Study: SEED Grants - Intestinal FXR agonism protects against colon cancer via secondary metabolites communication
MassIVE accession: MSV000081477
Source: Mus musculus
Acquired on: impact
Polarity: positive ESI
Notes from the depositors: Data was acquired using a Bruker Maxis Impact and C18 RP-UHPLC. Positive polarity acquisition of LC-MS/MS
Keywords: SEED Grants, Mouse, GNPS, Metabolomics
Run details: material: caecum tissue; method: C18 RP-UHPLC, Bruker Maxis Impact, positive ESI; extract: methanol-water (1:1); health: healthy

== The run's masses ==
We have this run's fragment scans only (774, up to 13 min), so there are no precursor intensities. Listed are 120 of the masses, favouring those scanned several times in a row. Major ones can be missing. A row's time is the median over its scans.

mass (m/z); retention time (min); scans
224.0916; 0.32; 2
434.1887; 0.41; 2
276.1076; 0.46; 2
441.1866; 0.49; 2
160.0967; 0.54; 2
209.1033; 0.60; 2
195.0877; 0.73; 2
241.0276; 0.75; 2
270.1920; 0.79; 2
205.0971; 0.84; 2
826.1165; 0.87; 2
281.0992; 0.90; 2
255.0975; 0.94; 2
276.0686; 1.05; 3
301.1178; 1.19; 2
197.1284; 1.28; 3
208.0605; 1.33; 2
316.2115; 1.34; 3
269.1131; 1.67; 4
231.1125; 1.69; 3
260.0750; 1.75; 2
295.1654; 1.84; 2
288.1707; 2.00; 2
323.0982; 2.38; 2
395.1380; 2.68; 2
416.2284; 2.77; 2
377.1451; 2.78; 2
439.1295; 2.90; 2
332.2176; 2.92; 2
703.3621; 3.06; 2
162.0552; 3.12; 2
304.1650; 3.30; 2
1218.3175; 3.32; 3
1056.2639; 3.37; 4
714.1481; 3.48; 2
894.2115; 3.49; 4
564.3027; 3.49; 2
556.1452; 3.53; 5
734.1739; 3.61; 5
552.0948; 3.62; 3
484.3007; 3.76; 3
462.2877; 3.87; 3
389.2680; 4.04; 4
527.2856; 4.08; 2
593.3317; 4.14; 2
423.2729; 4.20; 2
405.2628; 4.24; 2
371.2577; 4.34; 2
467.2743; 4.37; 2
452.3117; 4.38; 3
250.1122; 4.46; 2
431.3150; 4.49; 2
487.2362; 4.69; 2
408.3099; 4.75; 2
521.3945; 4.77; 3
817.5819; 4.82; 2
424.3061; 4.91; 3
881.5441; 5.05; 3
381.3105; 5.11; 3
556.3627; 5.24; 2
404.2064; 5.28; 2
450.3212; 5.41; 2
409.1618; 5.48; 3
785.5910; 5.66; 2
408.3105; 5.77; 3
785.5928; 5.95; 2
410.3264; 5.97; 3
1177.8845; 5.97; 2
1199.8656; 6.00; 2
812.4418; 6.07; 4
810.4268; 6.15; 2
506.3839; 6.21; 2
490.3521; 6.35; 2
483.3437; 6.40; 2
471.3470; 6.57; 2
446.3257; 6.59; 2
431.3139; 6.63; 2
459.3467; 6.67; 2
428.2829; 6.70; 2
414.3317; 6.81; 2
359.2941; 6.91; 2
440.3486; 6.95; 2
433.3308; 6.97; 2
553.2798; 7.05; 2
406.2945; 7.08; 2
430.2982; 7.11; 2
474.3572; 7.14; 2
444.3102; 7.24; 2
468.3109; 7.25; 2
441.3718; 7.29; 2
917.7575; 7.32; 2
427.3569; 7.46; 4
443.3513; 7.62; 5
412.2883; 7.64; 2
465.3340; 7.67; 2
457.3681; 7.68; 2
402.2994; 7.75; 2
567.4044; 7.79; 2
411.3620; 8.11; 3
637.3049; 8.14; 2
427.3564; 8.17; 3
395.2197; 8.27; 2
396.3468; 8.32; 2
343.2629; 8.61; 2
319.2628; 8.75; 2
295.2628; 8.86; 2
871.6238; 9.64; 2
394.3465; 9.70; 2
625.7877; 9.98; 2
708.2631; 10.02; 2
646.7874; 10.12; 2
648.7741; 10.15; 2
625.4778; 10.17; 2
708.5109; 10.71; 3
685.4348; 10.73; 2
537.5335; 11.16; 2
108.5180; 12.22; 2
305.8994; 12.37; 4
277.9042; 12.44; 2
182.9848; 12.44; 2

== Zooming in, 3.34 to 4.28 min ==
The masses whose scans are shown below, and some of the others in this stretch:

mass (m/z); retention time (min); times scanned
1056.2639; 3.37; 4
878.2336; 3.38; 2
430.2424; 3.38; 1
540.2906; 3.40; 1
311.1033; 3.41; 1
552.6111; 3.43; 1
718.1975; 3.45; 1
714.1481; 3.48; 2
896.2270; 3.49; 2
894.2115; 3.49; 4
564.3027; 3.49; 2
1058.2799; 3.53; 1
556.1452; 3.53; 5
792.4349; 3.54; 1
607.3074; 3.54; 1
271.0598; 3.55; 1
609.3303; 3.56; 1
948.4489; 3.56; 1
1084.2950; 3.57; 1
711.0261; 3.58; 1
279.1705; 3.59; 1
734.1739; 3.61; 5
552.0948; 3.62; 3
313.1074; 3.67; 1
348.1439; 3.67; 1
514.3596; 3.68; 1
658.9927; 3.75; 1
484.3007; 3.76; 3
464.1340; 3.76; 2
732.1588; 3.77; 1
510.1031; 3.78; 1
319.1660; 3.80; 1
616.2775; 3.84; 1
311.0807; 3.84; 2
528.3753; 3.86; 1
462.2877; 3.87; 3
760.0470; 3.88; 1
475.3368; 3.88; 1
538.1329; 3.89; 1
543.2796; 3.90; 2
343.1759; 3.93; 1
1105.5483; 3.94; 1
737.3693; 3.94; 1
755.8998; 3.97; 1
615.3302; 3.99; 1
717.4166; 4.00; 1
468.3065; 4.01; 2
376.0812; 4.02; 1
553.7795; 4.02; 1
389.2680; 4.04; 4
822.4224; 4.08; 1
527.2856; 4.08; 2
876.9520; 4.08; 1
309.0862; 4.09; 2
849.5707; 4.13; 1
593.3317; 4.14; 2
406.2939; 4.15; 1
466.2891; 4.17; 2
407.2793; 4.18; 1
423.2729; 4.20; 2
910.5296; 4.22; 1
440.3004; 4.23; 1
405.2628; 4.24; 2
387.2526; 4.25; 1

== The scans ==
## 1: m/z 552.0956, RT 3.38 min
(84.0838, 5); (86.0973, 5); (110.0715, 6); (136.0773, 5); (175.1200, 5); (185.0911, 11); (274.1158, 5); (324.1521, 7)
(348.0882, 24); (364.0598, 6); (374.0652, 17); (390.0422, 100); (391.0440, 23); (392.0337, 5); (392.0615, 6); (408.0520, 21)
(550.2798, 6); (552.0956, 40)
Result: Best ion formula, uncertain: C27H22NO10S+.
Peak assignments:
- 374.0652: C21H12NO6+
- 390.0422: C21H12NO5S+
- 392.0615: C17H14NO10+
- 408.0520: C18H16O9S+•
- 552.0956: precursor

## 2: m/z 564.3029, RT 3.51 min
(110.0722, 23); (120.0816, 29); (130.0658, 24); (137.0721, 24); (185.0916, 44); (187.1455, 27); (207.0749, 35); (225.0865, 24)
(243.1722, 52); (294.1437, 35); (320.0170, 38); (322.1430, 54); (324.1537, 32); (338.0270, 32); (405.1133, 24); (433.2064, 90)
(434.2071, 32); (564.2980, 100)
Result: No confident formula. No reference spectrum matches.

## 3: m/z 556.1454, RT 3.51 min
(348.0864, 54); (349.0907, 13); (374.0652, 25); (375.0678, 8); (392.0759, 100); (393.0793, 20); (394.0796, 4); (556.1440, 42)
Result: Formula candidates: C22H31NNaO12S+ 0.22. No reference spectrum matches.

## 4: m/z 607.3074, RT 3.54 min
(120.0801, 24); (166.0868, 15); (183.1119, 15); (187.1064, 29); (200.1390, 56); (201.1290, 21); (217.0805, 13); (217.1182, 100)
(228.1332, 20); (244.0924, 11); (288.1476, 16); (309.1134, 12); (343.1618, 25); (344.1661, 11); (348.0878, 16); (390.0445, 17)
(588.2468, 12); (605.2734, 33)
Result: Low-mass fragments fit 166.0868 C9H12NO2+. No confident formula. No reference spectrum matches.

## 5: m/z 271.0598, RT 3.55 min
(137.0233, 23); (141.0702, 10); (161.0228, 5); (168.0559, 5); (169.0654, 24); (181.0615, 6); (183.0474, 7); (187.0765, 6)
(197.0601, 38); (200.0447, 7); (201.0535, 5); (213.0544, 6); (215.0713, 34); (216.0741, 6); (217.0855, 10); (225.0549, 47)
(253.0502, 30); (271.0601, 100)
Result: Ion formula C15H11O5+; adduct and structure open.
Peak assignments:
- 137.0233: C7H5O3+
- 141.0702: C11H9+
- 161.0228: C9H5O3+
- 169.0654: C12H9O+
- 197.0601: C13H9O2+ (C2H2O3 lost)
- 213.0544: C13H9O3+ (C2H2O2 lost)
- 215.0713: C13H11O3+ (C2O2 lost)
- 225.0549: C14H9O3+ (CH2O2 lost)
- 253.0502: C15H9O4+ (H2O lost)
- 271.0601: precursor

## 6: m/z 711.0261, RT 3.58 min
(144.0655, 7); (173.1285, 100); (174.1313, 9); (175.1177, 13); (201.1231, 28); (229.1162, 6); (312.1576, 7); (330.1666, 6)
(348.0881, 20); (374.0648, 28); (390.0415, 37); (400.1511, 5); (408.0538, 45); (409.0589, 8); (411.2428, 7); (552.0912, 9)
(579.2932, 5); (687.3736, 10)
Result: Low-mass fragments fit 173.1285 C8H17N2O2+, 144.0655 C6H10NO3+. No confident formula. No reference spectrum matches.

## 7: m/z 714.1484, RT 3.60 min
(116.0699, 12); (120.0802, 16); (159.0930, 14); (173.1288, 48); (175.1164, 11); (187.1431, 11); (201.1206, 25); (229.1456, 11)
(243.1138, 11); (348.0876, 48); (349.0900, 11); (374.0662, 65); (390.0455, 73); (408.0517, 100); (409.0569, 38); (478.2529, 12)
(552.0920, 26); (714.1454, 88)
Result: Low-mass fragments fit 173.1288 C8H17N2O2+. No confident formula. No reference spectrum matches.

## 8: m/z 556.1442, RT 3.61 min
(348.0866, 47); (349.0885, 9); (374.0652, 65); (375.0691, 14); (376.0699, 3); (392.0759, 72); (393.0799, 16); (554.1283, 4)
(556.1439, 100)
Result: Formula candidates: C19H30N3O14S+ 0.35. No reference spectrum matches.

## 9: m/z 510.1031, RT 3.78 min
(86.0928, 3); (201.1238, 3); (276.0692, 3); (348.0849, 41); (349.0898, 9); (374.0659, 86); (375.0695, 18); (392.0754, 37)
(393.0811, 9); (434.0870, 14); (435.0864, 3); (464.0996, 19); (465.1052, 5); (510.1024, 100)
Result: Formula candidates: C20H25NNaO11S+ 0.47; C26H24NO6S2+ 0.37. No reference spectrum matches.

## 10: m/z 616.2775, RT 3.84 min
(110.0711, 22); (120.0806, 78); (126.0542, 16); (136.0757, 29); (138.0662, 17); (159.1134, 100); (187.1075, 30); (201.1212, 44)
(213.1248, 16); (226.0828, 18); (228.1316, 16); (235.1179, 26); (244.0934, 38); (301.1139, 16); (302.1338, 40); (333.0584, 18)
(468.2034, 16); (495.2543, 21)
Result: Low-mass fragments fit 159.1134 C7H15N2O2+, 138.0662 C6H8N3O+, 136.0757 C8H10NO+, 120.0806 C8H10N+, 110.0711 C5H8N3+. No confident formula. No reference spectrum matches.

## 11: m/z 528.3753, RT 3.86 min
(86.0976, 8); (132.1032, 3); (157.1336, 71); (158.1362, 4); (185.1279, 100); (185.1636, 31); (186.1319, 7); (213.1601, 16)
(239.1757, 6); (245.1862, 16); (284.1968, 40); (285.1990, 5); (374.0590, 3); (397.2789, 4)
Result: Ion C26H50N5O6+, likely [M+H]+ of C26H49N5O6; structure open.
Peak assignments:
- 157.1336: C8H17N2O+
- 185.1279: C9H17N2O2+
- 213.1601: C11H21N2O2+
- 239.1757: C13H23N2O2+
- 245.1862: C12H25N2O3+
- 284.1968: C14H26N3O3+

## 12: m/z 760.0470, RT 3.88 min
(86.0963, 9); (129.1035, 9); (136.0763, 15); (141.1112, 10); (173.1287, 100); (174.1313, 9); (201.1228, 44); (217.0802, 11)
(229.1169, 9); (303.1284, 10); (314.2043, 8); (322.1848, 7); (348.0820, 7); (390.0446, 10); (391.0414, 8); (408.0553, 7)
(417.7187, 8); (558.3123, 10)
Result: Low-mass fragments fit 173.1287 C8H17N2O2+, 136.0763 C8H10NO+, 86.0963 C5H12N+. No confident formula. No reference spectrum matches.

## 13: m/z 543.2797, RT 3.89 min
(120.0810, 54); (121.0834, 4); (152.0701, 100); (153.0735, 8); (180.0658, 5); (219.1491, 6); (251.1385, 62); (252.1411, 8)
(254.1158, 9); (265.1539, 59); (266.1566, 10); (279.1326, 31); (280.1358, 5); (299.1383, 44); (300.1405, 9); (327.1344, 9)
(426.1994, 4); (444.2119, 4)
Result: Ion C28H39N4O7+, likely [M+H]+ of C28H38N4O7; structure open. Likely class: Polypeptides.
Peak assignments:
- 120.0810: C8H10N+
- 152.0701: C8H10NO2+
- 180.0658: C9H10NO3+
- 219.1491: C13H19N2O+
- 251.1385: C13H19N2O3+
- 265.1539: C14H21N2O3+
- 299.1383: C17H19N2O3+
- 327.1344: C18H19N2O4+
- 444.2119: C23H30N3O6+ (C5H9NO lost)

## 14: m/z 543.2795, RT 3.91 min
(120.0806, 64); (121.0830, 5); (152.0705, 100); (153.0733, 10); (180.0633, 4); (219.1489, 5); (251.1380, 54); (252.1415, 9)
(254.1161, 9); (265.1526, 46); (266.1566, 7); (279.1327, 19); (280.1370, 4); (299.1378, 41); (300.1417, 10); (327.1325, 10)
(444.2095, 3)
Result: Ion C28H39N4O7+, likely [M+H]+ of C28H38N4O7; structure open. Likely class: Polypeptides.
Peak assignments:
- 120.0806: C8H10N+
- 152.0705: C8H10NO2+
- 219.1489: C13H19N2O+

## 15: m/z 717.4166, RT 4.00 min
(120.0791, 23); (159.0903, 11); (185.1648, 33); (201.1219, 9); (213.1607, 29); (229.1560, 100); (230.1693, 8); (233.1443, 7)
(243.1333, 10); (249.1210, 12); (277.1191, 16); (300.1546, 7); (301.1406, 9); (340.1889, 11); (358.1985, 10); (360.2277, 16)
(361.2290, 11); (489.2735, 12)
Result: Ion C36H57N6O9+, likely [M+H]+ of C36H56N6O9; structure open. This scan alone may not settle the call.
Peak assignments:
- 185.1648: C10H21N2O+
- 213.1607: C11H21N2O2+
- 243.1333: C11H19N2O4+
- 300.1546: C13H22N3O5+
- 301.1406: C14H17N6O2+
- 360.2277: C20H30N3O3+
- 489.2735: C27H39NO7+•

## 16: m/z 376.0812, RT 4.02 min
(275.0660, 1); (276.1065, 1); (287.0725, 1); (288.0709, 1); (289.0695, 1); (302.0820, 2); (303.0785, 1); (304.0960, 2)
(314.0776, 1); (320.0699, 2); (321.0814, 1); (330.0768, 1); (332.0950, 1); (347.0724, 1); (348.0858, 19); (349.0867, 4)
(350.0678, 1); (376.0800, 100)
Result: Ion C21H14NO6+, likely [M+H]+ of C21H13NO6; structure open.
Candidates for C21H13NO6 [M+H]+, with the chance of each:
- 0.06 O=CNc1cccc2c1C(=O)OC21c2ccc(O)cc2Oc2cc(O)ccc21
- 0.05 4-(3-amino-6-oxoxanthen-9-yl)benzene-1,3-dicarboxylic acid, Nc1ccc2c(-c3ccc(C(=O)O)cc3C(=O)O)c3ccc(=O)cc-3oc2c1
- 0.04 O=CNc1ccc2c(c1)C1(OC2=O)c2ccc(O)cc2Oc2cc(O)ccc21 (in silico)
- 0.03 O=CNc1ccc2c(c1)C(=O)OC21c2ccc(O)cc2Oc2cc(O)ccc21
- 0.82 something else
Peak assignments:
- 302.0820: C19H12NO3+ (C2H2O3 lost)
- 304.0960: C19H14NO3+ (C2O3 lost)
- 330.0768: C20H12NO4+ (CH2O2 lost)
- 348.0858: C20H14NO5+ (CO lost)
- 376.0800: precursor

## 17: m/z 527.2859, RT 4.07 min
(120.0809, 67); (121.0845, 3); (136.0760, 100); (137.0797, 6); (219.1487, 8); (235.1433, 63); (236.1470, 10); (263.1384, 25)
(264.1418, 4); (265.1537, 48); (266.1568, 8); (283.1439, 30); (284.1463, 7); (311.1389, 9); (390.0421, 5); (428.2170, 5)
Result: Ion C28H39N4O6+, likely [M+H]+ of C28H38N4O6; structure open.
Candidates for C28H38N4O6 [M+H]+, with the chance of each:
- 0.19 CC(C)C(N)C(=O)NC(Cc1ccc(O)cc1)C(=O)NC(Cc1ccccc1)C(=O)NC(C(=O)O)C(C)C (in silico)
- 0.81 something else
Peak assignments:
- 120.0809: C8H10N+
- 136.0760: C8H10NO+
- 219.1487: C13H19N2O+
- 235.1433: C13H19N2O2+
- 263.1384: C14H19N2O3+
- 283.1439: C17H19N2O2+
- 311.1389: C18H19N2O3+
- 428.2170: C23H30N3O5+ (C5H9NO lost)

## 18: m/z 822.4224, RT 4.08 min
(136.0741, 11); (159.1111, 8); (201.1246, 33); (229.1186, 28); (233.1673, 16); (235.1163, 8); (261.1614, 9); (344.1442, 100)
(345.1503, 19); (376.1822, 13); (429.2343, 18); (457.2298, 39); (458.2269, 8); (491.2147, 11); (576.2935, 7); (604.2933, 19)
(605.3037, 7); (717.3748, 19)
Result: Ion C38H60N7O13+, likely [M+H]+ of C38H59N7O13; structure open.
Peak assignments:
- 136.0741: C6H8N4+•
- 229.1186: C10H17N2O4+
- 457.2298: C20H33N4O8+
- 491.2147: C23H31N4O8+
- 604.2933: C24H42N7O11+
- 605.3037: C26H45N4O12+

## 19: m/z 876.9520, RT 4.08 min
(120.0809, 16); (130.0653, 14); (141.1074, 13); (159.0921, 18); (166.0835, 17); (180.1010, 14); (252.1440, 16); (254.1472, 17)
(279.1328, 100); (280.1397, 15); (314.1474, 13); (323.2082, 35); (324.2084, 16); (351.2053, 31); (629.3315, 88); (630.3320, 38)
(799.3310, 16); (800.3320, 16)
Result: Low-mass fragments fit 159.0921 C10H11N2+, 130.0653 C9H8N+, 120.0809 C8H10N+. No confident formula. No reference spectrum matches.

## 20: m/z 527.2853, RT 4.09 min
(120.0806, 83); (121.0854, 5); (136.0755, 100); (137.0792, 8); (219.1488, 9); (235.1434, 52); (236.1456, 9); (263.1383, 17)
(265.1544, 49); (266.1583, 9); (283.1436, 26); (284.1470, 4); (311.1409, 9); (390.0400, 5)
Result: Ion C28H39N4O6+, likely [M+H]+ of C28H38N4O6; structure open. Likely class: Polypeptides.
Candidates for C28H38N4O6 [M+H]+, with the chance of each:
- 0.19 CC(C)C(N)C(=O)NC(Cc1ccc(O)cc1)C(=O)NC(Cc1ccccc1)C(=O)NC(C(=O)O)C(C)C (in silico)
- 0.81 something else
Peak assignments:
- 120.0806: C8H10N+
- 136.0755: C8H10NO+
- 219.1488: C13H19N2O+
- 235.1434: C13H19N2O2+
- 263.1383: C14H19N2O3+
- 265.1544: C14H21N2O3+
- 283.1436: C17H19N2O2+

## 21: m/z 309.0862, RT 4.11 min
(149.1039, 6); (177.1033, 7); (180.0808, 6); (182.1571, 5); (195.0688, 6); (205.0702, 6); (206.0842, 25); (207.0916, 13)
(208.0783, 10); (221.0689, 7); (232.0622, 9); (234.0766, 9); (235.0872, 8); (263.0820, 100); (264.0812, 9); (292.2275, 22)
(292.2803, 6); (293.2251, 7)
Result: Ion C17H13N2O4+, likely [M+H]+ of C17H12N2O4; structure open.
Candidates for C17H12N2O4 [M+H]+, with the chance of each:
- 0.53 Flazin, O=C(O)c1cc2c([nH]c3ccccc32)c(-c2ccc(CO)o2)n1
- 0.07 O=C1c2ncccc2-c2[nH]c(=O)c3cc(CO)c(CO)cc3c21
- 0.04 Chaetominedione, O=c1[nH]c(O)c2cc3ccccc3nc2c1-c1ccc(CO)o1
- 0.36 something else
Peak assignments:
- 180.0808: C13H10N+
- 206.0842: C14H10N2+•
- 207.0916: C14H11N2+
- 235.0872: C15H11N2O+ (C2H2O3 lost)
- 263.0820: C16H11N2O2+ (CH2O2 lost)

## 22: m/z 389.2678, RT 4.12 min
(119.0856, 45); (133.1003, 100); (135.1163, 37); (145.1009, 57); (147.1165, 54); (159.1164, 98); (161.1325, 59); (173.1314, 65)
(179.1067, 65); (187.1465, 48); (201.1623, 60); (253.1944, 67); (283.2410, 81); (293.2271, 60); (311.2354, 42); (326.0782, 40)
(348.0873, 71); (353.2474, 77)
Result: Ion formula C24H37O4+; adduct and structure open. Likely class: Steroids and steroid derivatives.
Peak assignments:
- 119.0856: C9H11+
- 133.1003: C10H13+
- 135.1163: C10H15+
- 145.1009: C11H13+
- 147.1165: C11H15+
- 159.1164: C12H15+
- 161.1325: C12H17+
- 179.1067: C11H15O2+
- 253.1944: C19H25+
- 293.2271: C22H29+
- 353.2474: C24H33O2+ (2 H2O lost)

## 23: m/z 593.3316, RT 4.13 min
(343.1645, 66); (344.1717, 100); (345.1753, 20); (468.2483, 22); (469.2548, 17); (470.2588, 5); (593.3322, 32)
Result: Ion C33H45N4O6+, likely [M+H]+ of C33H44N4O6; structure open.

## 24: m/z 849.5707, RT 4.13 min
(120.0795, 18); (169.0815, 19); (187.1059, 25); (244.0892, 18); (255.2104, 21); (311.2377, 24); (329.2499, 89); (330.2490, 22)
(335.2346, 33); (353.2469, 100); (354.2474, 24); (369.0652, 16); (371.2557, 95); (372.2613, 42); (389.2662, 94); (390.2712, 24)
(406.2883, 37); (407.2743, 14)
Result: No confident formula. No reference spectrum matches.

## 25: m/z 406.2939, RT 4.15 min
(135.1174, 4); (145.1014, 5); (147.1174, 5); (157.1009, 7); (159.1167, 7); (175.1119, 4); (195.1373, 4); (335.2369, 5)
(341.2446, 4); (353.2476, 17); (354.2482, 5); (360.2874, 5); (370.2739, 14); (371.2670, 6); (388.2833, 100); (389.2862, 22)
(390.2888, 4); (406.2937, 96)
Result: Ion C24H40NO4+, likely [M+H]+ of C24H39NO4; structure open.

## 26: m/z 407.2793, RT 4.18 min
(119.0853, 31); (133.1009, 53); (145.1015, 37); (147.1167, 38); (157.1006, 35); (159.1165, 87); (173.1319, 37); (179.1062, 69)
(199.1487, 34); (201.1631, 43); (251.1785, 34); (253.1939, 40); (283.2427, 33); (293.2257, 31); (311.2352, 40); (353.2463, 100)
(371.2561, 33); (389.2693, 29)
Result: Ion C24H39O5+, likely [M+H]+ of C24H38O5; structure open. Likely class: Steroids and steroid derivatives.
Peak assignments:
- 119.0853: C9H11+
- 133.1009: C10H13+
- 145.1015: C11H13+
- 147.1167: C11H15+
- 157.1006: C12H13+
- 159.1165: C12H15+
- 173.1319: C13H17+
- 179.1062: C11H15O2+
- 199.1487: C15H19+
- 201.1631: C15H21+
- 283.2427: C21H31+
- 293.2257: C22H29+
- 353.2463: C24H33O2+ (3 H2O lost)
- 389.2693: C24H37O4+ (H2O lost)

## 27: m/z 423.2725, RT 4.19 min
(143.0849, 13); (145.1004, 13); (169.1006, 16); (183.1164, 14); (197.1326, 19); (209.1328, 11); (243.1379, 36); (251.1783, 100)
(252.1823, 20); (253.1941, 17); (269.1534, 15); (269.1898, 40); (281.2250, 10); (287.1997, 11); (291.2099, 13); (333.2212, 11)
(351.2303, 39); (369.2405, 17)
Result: Ion C24H39O6+, likely [M+H]+ of C24H38O6; structure open. Much of the strong signal is not assigned to this ion.

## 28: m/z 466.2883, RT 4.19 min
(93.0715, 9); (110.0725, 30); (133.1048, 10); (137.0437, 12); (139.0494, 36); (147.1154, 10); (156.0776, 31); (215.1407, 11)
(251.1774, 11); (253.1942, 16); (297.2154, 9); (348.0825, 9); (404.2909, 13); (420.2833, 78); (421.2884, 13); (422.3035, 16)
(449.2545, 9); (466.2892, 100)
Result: Neutral losses: CH2O2 to 420.2833. No confident formula. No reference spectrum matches.

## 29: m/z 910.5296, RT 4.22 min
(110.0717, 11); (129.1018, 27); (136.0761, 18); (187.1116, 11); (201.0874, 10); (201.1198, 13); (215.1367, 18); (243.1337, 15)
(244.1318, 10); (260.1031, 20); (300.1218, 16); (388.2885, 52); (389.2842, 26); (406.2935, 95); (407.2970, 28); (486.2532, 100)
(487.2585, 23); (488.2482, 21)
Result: Low-mass fragments fit 136.0761 C8H10NO+, 129.1018 C6H13N2O+, 110.0717 C5H8N3+. No confident formula. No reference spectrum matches.

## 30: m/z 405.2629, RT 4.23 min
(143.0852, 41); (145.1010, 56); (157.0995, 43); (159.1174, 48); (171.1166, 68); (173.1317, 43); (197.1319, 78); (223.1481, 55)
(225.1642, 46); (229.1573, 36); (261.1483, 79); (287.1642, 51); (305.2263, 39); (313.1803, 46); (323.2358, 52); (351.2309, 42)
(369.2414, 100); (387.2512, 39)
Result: Ion formula C24H37O5+; adduct and structure open. Likely class: Steroids and steroid derivatives.
Peak assignments:
- 143.0852: C11H11+
- 145.1010: C11H13+
- 159.1174: C12H15+
- 171.1166: C13H15+
- 173.1317: C13H17+
- 197.1319: C15H17+
- 225.1642: C17H21+
- 261.1483: C16H21O3+
- 287.1642: C18H23O3+
- 305.2263: C23H29+
- 323.2358: C23H31O+
- 351.2309: C24H31O2+ (3 H2O lost)
- 369.2414: C24H33O3+ (2 H2O lost)

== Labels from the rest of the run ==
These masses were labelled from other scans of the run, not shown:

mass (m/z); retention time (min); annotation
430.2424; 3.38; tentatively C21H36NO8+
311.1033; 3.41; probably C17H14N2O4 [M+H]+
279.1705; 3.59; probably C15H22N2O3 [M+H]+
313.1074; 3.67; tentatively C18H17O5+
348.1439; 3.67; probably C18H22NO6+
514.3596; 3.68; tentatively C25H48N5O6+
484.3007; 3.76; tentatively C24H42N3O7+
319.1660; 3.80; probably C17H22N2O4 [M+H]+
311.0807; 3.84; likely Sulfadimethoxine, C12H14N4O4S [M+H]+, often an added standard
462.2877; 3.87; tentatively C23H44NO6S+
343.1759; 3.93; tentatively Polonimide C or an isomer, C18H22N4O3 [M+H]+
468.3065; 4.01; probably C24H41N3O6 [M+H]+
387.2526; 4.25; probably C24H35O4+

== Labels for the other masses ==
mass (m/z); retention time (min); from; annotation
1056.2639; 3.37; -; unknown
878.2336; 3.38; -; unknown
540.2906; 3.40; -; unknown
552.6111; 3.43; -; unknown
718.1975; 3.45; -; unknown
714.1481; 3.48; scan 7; unknown
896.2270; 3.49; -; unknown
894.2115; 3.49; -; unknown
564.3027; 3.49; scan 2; unknown
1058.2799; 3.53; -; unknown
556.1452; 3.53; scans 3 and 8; unknown
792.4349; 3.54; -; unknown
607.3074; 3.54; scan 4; unknown
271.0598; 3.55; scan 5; C15H11O5+
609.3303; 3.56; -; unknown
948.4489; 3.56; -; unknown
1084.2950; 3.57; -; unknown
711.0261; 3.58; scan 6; unknown
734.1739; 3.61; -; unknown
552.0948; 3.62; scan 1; tentatively C27H22NO10S+
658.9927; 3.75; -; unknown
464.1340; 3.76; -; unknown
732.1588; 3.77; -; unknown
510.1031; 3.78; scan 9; unknown
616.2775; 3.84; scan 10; unknown
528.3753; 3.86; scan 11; probably C26H49N5O6 [M+H]+
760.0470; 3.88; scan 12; unknown
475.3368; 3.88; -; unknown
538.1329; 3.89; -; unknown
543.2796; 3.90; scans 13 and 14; probably C28H38N4O7 [M+H]+
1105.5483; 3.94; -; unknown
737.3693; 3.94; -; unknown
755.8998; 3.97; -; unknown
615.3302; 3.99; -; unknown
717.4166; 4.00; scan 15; probably C36H56N6O9 [M+H]+
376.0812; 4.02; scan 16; probably C21H13NO6 [M+H]+
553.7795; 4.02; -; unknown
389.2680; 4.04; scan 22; C24H37O4+
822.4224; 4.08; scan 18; probably C38H59N7O13 [M+H]+
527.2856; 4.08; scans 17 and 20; probably C28H38N4O6 [M+H]+
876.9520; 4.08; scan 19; unknown
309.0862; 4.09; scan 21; probably C17H12N2O4 [M+H]+
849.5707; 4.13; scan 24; unknown
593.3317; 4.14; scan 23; probably C33H44N4O6 [M+H]+
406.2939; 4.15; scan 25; probably C24H39NO4 [M+H]+
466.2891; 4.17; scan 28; unknown
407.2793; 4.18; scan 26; probably C24H38O5 [M+H]+
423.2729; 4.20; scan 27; probably C24H38O6 [M+H]+ (the spectrum may be mixed)
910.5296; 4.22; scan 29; unknown
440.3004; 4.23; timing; probably [M+NH4]+ of the molecule that gives 423.2729 (C24H38O6)
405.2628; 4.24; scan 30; C24H37O5+

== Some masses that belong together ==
- At 4.20 min, 2 masses probably come from one molecule, C24H38O6: 423.2729 [M+H]+ and 440.3004 [M+NH4]+.